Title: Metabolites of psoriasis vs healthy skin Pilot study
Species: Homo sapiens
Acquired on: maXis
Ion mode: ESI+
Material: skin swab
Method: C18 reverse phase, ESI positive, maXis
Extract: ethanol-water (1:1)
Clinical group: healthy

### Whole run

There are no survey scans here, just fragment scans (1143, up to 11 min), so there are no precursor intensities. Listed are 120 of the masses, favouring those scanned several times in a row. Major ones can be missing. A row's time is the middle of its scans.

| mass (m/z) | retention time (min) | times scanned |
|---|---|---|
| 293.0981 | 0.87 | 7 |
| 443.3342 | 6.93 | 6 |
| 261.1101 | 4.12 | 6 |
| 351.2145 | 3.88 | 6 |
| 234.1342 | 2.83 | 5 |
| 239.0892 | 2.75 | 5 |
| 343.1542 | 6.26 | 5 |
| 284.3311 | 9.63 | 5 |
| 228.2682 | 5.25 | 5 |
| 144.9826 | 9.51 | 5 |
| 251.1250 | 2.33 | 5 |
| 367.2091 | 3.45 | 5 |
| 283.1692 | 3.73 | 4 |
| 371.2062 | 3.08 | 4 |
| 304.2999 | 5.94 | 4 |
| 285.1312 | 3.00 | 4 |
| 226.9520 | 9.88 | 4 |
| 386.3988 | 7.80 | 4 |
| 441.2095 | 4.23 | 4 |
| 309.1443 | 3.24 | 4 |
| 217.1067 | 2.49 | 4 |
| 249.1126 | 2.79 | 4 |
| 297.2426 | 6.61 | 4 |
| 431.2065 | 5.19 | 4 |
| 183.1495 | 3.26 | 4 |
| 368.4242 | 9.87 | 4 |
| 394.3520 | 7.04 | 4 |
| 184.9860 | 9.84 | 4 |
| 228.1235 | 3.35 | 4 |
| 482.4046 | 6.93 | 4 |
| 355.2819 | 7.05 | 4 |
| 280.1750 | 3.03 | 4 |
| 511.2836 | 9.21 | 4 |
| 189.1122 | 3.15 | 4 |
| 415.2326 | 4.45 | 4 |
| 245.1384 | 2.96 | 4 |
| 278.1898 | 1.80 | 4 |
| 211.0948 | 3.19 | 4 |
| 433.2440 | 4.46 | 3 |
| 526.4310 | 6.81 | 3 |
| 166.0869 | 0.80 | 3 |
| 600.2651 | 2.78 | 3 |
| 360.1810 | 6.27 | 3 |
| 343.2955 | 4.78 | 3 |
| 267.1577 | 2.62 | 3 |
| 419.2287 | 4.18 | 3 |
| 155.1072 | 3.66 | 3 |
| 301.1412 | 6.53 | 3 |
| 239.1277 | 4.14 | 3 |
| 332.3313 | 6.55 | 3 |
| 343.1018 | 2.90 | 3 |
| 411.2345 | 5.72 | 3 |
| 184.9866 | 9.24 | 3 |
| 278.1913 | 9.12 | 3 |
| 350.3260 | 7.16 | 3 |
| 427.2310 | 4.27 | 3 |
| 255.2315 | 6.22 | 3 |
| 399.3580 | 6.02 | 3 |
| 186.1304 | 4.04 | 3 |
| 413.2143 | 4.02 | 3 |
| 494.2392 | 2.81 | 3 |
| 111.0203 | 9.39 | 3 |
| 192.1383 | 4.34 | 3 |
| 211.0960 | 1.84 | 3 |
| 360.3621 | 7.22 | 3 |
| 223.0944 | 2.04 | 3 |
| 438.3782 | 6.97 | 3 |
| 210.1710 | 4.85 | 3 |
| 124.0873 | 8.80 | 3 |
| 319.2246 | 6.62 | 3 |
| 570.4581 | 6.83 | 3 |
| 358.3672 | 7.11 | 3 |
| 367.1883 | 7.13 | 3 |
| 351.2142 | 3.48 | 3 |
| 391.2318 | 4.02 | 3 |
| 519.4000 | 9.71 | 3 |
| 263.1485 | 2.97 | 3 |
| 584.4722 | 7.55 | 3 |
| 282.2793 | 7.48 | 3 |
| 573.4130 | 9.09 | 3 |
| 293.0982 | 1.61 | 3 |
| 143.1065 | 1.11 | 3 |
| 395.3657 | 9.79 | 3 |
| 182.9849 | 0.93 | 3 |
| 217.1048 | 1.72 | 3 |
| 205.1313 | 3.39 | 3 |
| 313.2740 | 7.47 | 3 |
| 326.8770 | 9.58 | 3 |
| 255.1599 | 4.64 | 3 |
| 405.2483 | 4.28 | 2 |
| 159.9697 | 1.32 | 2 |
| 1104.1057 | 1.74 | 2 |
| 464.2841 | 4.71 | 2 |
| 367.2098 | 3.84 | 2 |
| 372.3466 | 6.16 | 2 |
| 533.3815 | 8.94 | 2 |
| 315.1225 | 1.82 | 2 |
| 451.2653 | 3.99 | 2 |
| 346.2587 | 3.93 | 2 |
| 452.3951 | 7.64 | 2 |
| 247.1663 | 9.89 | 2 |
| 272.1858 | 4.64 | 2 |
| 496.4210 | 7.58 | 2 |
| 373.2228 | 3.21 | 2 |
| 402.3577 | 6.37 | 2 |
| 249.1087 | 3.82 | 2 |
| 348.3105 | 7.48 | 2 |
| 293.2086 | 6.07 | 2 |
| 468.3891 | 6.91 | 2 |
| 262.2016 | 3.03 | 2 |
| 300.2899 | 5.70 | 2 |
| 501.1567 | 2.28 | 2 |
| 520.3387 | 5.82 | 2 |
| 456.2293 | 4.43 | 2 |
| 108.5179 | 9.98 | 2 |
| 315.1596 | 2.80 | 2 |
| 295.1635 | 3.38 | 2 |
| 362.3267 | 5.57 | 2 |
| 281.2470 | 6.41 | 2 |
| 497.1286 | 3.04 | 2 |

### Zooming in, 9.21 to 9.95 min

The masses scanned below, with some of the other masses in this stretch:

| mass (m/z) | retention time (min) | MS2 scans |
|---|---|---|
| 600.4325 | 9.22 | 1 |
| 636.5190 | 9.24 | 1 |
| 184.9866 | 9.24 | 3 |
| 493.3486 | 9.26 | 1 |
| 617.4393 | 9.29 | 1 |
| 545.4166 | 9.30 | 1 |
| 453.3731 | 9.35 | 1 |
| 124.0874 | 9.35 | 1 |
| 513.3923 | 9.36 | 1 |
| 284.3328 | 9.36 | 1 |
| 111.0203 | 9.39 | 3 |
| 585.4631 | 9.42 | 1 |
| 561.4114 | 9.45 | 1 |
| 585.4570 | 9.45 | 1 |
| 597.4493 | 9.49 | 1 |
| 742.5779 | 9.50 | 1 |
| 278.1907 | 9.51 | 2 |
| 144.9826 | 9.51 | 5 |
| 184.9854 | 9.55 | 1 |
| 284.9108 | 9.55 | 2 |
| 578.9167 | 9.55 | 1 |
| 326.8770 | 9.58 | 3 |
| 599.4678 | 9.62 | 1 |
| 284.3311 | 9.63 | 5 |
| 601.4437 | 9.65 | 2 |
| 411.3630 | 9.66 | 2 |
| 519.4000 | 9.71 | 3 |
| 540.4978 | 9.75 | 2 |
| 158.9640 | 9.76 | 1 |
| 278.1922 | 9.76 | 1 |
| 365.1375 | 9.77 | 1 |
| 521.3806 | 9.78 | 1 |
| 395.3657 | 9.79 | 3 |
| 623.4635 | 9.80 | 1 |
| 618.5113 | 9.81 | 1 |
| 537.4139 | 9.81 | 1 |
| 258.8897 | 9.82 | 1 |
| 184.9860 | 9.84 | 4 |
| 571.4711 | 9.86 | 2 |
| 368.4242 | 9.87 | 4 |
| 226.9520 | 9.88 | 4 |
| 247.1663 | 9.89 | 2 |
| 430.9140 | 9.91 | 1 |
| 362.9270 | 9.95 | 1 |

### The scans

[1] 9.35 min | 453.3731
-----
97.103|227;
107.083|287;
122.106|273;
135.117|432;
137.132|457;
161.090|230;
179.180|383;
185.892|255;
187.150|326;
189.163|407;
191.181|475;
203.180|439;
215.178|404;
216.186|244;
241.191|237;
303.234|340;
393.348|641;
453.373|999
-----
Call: The ion is C31H49O2+.

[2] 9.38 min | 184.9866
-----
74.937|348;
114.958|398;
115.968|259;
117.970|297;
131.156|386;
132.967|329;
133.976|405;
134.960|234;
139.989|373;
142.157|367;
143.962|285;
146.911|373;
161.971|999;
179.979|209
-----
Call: Reads as inorganic or metal-containing ion. (p = 0.65)

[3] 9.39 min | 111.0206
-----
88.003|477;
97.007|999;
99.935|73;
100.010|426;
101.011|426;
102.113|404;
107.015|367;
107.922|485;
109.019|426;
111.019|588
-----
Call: Best ion formula, uncertain: C2H8O3P+. A better scan would help confirm this. Much of the strong signal is not assigned to this ion.

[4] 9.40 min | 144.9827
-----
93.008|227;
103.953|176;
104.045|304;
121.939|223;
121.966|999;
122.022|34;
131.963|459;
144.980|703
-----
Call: Reads as inorganic or metal-containing ion. (p = 0.80)

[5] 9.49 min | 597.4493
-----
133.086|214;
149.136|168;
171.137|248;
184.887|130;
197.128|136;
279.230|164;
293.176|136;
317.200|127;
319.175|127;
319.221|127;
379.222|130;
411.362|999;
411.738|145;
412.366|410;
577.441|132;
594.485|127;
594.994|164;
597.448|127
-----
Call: Mass differences fit HF to 577.441. Low-mass fragments fit 133.086 C6H13O3+. Often a marker: 133.086 (polyethylene glycol unit); isomers are possible. No confident formula. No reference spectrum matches.

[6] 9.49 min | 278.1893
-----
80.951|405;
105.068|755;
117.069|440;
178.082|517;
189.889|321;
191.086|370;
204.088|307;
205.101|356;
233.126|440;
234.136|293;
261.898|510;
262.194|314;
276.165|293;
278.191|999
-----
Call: Best ion formula, uncertain: C20H24N+. A better scan would help confirm this.

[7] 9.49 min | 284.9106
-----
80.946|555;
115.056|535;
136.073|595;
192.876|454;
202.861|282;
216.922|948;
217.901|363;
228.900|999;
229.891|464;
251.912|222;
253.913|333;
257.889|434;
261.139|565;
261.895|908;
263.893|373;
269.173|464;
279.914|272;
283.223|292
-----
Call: Reads as inorganic or metal-containing ion. (p = 0.65)

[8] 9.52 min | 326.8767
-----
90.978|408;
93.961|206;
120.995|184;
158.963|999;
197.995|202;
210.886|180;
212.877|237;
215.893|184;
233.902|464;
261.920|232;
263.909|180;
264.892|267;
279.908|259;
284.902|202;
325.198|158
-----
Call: Reads as inorganic or metal-containing ion. (p = 0.65)

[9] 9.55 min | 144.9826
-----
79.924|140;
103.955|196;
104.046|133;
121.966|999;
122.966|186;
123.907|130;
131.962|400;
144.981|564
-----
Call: Reads as inorganic or metal-containing ion. (p = 0.80)

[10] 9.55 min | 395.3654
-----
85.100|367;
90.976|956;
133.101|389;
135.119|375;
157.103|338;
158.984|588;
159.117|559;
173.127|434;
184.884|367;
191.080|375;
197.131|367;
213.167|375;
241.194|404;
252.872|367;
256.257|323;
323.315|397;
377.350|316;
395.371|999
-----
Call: Low-mass fragments fit 159.117 C12H15+, 133.101 C10H13+. No confident formula. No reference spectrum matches.

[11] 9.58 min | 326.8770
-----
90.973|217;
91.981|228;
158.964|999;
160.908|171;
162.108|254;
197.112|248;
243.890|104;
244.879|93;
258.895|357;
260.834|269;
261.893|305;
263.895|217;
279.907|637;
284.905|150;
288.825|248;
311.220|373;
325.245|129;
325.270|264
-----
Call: Reads as inorganic or metal-containing ion. (p = 0.65)

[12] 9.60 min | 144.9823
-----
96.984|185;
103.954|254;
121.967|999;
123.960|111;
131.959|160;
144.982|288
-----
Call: Likely iron adduct ion: FeC3H7NO2+. A better scan would help confirm this. (p = 0.93)

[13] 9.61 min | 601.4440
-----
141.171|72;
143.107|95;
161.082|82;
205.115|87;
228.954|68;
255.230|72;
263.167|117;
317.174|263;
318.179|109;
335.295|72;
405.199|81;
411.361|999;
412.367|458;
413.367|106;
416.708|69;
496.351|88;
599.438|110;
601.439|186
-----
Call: Low-mass fragments fit 161.082 C8H9N4+, 143.107 C8H15O2+. No confident formula. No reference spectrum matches.

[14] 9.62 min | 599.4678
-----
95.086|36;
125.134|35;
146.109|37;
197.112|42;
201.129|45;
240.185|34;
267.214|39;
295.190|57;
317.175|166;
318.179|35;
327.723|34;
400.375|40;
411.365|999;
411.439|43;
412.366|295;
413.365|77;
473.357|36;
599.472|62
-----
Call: Best ion formula, uncertain: C38H63O5+. This ion alone may not settle the call.

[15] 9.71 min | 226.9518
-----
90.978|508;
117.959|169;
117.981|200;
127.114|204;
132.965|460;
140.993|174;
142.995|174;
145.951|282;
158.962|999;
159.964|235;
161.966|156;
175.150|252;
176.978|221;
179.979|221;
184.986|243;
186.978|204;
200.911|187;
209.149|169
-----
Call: Reads as salt cluster ion. (p = 0.65)

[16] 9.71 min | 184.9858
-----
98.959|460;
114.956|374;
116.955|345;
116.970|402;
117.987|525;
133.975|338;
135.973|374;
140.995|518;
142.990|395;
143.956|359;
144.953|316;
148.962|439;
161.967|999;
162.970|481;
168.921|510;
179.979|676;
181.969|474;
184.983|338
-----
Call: Reads as inorganic or metal-containing ion. (p = 0.65)

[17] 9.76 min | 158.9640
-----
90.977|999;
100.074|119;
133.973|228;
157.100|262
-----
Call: Reads as salt cluster ion. (p = 0.65)

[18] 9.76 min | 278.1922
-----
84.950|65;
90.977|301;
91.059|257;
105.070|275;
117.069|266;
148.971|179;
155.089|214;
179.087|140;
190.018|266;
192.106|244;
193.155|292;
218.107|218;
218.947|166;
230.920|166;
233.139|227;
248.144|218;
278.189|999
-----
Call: Low-mass fragments fit 117.069 C9H9+, 105.070 C8H9+. No confident formula. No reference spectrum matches.

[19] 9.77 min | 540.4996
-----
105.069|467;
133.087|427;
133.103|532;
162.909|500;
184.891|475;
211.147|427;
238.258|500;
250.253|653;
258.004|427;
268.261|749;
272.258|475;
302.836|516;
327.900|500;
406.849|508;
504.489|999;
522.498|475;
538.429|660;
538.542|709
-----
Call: Best ion formula, uncertain: C33H66NO4+. Much of the strong signal is not assigned to this ion.

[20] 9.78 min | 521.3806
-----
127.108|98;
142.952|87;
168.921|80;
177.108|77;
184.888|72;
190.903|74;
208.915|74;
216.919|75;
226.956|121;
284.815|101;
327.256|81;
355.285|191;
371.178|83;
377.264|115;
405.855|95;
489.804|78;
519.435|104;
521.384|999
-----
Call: Best ion formula, uncertain: C29H54NaO6+. This ion alone may not settle the call.

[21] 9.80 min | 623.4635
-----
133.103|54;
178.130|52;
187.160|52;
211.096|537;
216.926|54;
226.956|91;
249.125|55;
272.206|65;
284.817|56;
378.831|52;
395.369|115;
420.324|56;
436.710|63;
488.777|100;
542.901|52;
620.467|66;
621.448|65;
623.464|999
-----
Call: Best ion formula, uncertain: C38H64NaO5+. This ion alone may not settle the call.

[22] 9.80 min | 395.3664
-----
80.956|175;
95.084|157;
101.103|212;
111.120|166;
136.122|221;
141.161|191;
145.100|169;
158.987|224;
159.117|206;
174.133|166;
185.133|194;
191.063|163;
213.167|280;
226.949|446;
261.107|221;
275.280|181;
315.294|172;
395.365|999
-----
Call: Low-mass fragments fit 159.117 C12H15+. No confident formula. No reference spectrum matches.

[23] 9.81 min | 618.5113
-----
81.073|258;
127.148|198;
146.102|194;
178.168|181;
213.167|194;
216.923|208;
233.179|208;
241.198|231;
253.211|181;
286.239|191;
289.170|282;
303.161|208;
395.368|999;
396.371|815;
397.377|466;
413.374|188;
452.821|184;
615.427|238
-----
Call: Best ion formula, uncertain: C38H68NO5+. A better scan would help confirm this.

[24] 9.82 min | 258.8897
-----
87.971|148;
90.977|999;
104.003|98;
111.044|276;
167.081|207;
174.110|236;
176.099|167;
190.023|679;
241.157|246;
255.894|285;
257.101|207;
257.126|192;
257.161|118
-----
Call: No confident formula. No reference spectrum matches.

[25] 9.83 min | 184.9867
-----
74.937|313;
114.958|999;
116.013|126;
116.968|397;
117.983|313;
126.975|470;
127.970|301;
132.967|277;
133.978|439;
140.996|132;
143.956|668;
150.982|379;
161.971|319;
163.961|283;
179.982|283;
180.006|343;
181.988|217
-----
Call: Reads as inorganic or metal-containing ion. (p = 0.65)

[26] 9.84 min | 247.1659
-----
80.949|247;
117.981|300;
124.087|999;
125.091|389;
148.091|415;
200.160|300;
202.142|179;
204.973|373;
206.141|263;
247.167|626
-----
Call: Best ion formula, uncertain: C11H23N2O4+. A better scan would help confirm this. Much of the strong signal is not assigned to this ion.

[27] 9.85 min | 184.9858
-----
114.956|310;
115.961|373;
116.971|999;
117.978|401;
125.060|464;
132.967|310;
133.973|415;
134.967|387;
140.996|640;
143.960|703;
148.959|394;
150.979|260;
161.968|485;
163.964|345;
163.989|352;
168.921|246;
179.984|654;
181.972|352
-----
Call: Reads as inorganic or metal-containing ion. (p = 0.65)

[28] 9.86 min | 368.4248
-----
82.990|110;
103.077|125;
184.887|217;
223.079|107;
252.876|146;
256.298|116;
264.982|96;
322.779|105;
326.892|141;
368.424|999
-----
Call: Best ion formula, uncertain: C25H54N+.

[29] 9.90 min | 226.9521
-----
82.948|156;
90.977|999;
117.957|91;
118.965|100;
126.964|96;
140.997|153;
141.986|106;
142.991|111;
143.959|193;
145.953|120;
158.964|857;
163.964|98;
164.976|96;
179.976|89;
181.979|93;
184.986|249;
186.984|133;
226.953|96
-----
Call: Reads as salt cluster ion. (p = 0.65)

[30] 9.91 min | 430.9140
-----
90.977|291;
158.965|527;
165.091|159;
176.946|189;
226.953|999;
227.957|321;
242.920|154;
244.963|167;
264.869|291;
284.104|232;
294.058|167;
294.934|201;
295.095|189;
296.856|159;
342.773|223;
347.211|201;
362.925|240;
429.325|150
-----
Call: Reads as salt cluster ion. (p = 0.65)

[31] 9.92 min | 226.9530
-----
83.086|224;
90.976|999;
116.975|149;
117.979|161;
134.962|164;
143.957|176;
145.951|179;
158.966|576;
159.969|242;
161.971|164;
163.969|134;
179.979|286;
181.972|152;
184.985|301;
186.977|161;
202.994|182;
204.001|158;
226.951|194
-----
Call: Reads as salt cluster ion. (p = 0.65)

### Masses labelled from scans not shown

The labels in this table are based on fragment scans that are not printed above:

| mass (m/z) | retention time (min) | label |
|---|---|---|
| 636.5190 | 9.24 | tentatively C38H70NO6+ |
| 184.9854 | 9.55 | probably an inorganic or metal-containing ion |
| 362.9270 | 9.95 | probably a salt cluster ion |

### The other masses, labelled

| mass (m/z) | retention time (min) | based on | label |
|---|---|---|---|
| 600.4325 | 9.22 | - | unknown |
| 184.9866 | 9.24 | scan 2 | probably an inorganic or metal-containing ion |
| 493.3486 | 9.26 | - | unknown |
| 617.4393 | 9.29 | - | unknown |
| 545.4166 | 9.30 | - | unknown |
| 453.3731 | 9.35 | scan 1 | probably C31H49O2+ |
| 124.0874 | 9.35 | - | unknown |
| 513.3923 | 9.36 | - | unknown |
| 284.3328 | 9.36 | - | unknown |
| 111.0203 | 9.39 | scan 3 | tentatively C2H8O3P+ (the spectrum may be mixed) |
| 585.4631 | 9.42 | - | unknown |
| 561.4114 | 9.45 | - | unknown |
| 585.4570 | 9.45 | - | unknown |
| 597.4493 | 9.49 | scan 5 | unknown |
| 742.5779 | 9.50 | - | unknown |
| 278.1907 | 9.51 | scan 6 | tentatively C20H24N+ |
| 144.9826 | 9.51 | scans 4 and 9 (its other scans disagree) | probably an inorganic or metal-containing ion |
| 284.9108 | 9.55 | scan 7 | probably an inorganic or metal-containing ion |
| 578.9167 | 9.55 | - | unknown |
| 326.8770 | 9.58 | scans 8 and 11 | probably an inorganic or metal-containing ion |
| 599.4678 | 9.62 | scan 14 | tentatively C38H63O5+ |
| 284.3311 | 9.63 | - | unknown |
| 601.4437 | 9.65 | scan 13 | unknown |
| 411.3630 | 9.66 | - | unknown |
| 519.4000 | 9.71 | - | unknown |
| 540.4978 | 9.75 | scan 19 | tentatively C33H66NO4+ (the spectrum may be mixed) |
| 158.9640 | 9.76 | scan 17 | probably a salt cluster ion |
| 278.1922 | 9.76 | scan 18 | unknown |
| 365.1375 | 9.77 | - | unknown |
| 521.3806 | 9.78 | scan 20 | tentatively C29H54NaO6+ |
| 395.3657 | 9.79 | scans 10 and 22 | unknown |
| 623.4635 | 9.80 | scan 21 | tentatively C38H64NaO5+ |
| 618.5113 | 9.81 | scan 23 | tentatively C38H68NO5+ |
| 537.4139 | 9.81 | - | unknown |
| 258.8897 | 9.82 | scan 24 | unknown |
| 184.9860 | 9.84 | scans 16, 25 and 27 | probably an inorganic or metal-containing ion |
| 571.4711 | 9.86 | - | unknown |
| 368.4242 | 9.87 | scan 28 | tentatively C25H54N+ |
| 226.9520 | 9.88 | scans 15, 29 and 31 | probably a salt cluster ion |
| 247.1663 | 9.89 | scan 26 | tentatively C11H23N2O4+ (the spectrum may be mixed) |
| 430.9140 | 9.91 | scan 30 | probably a salt cluster ion |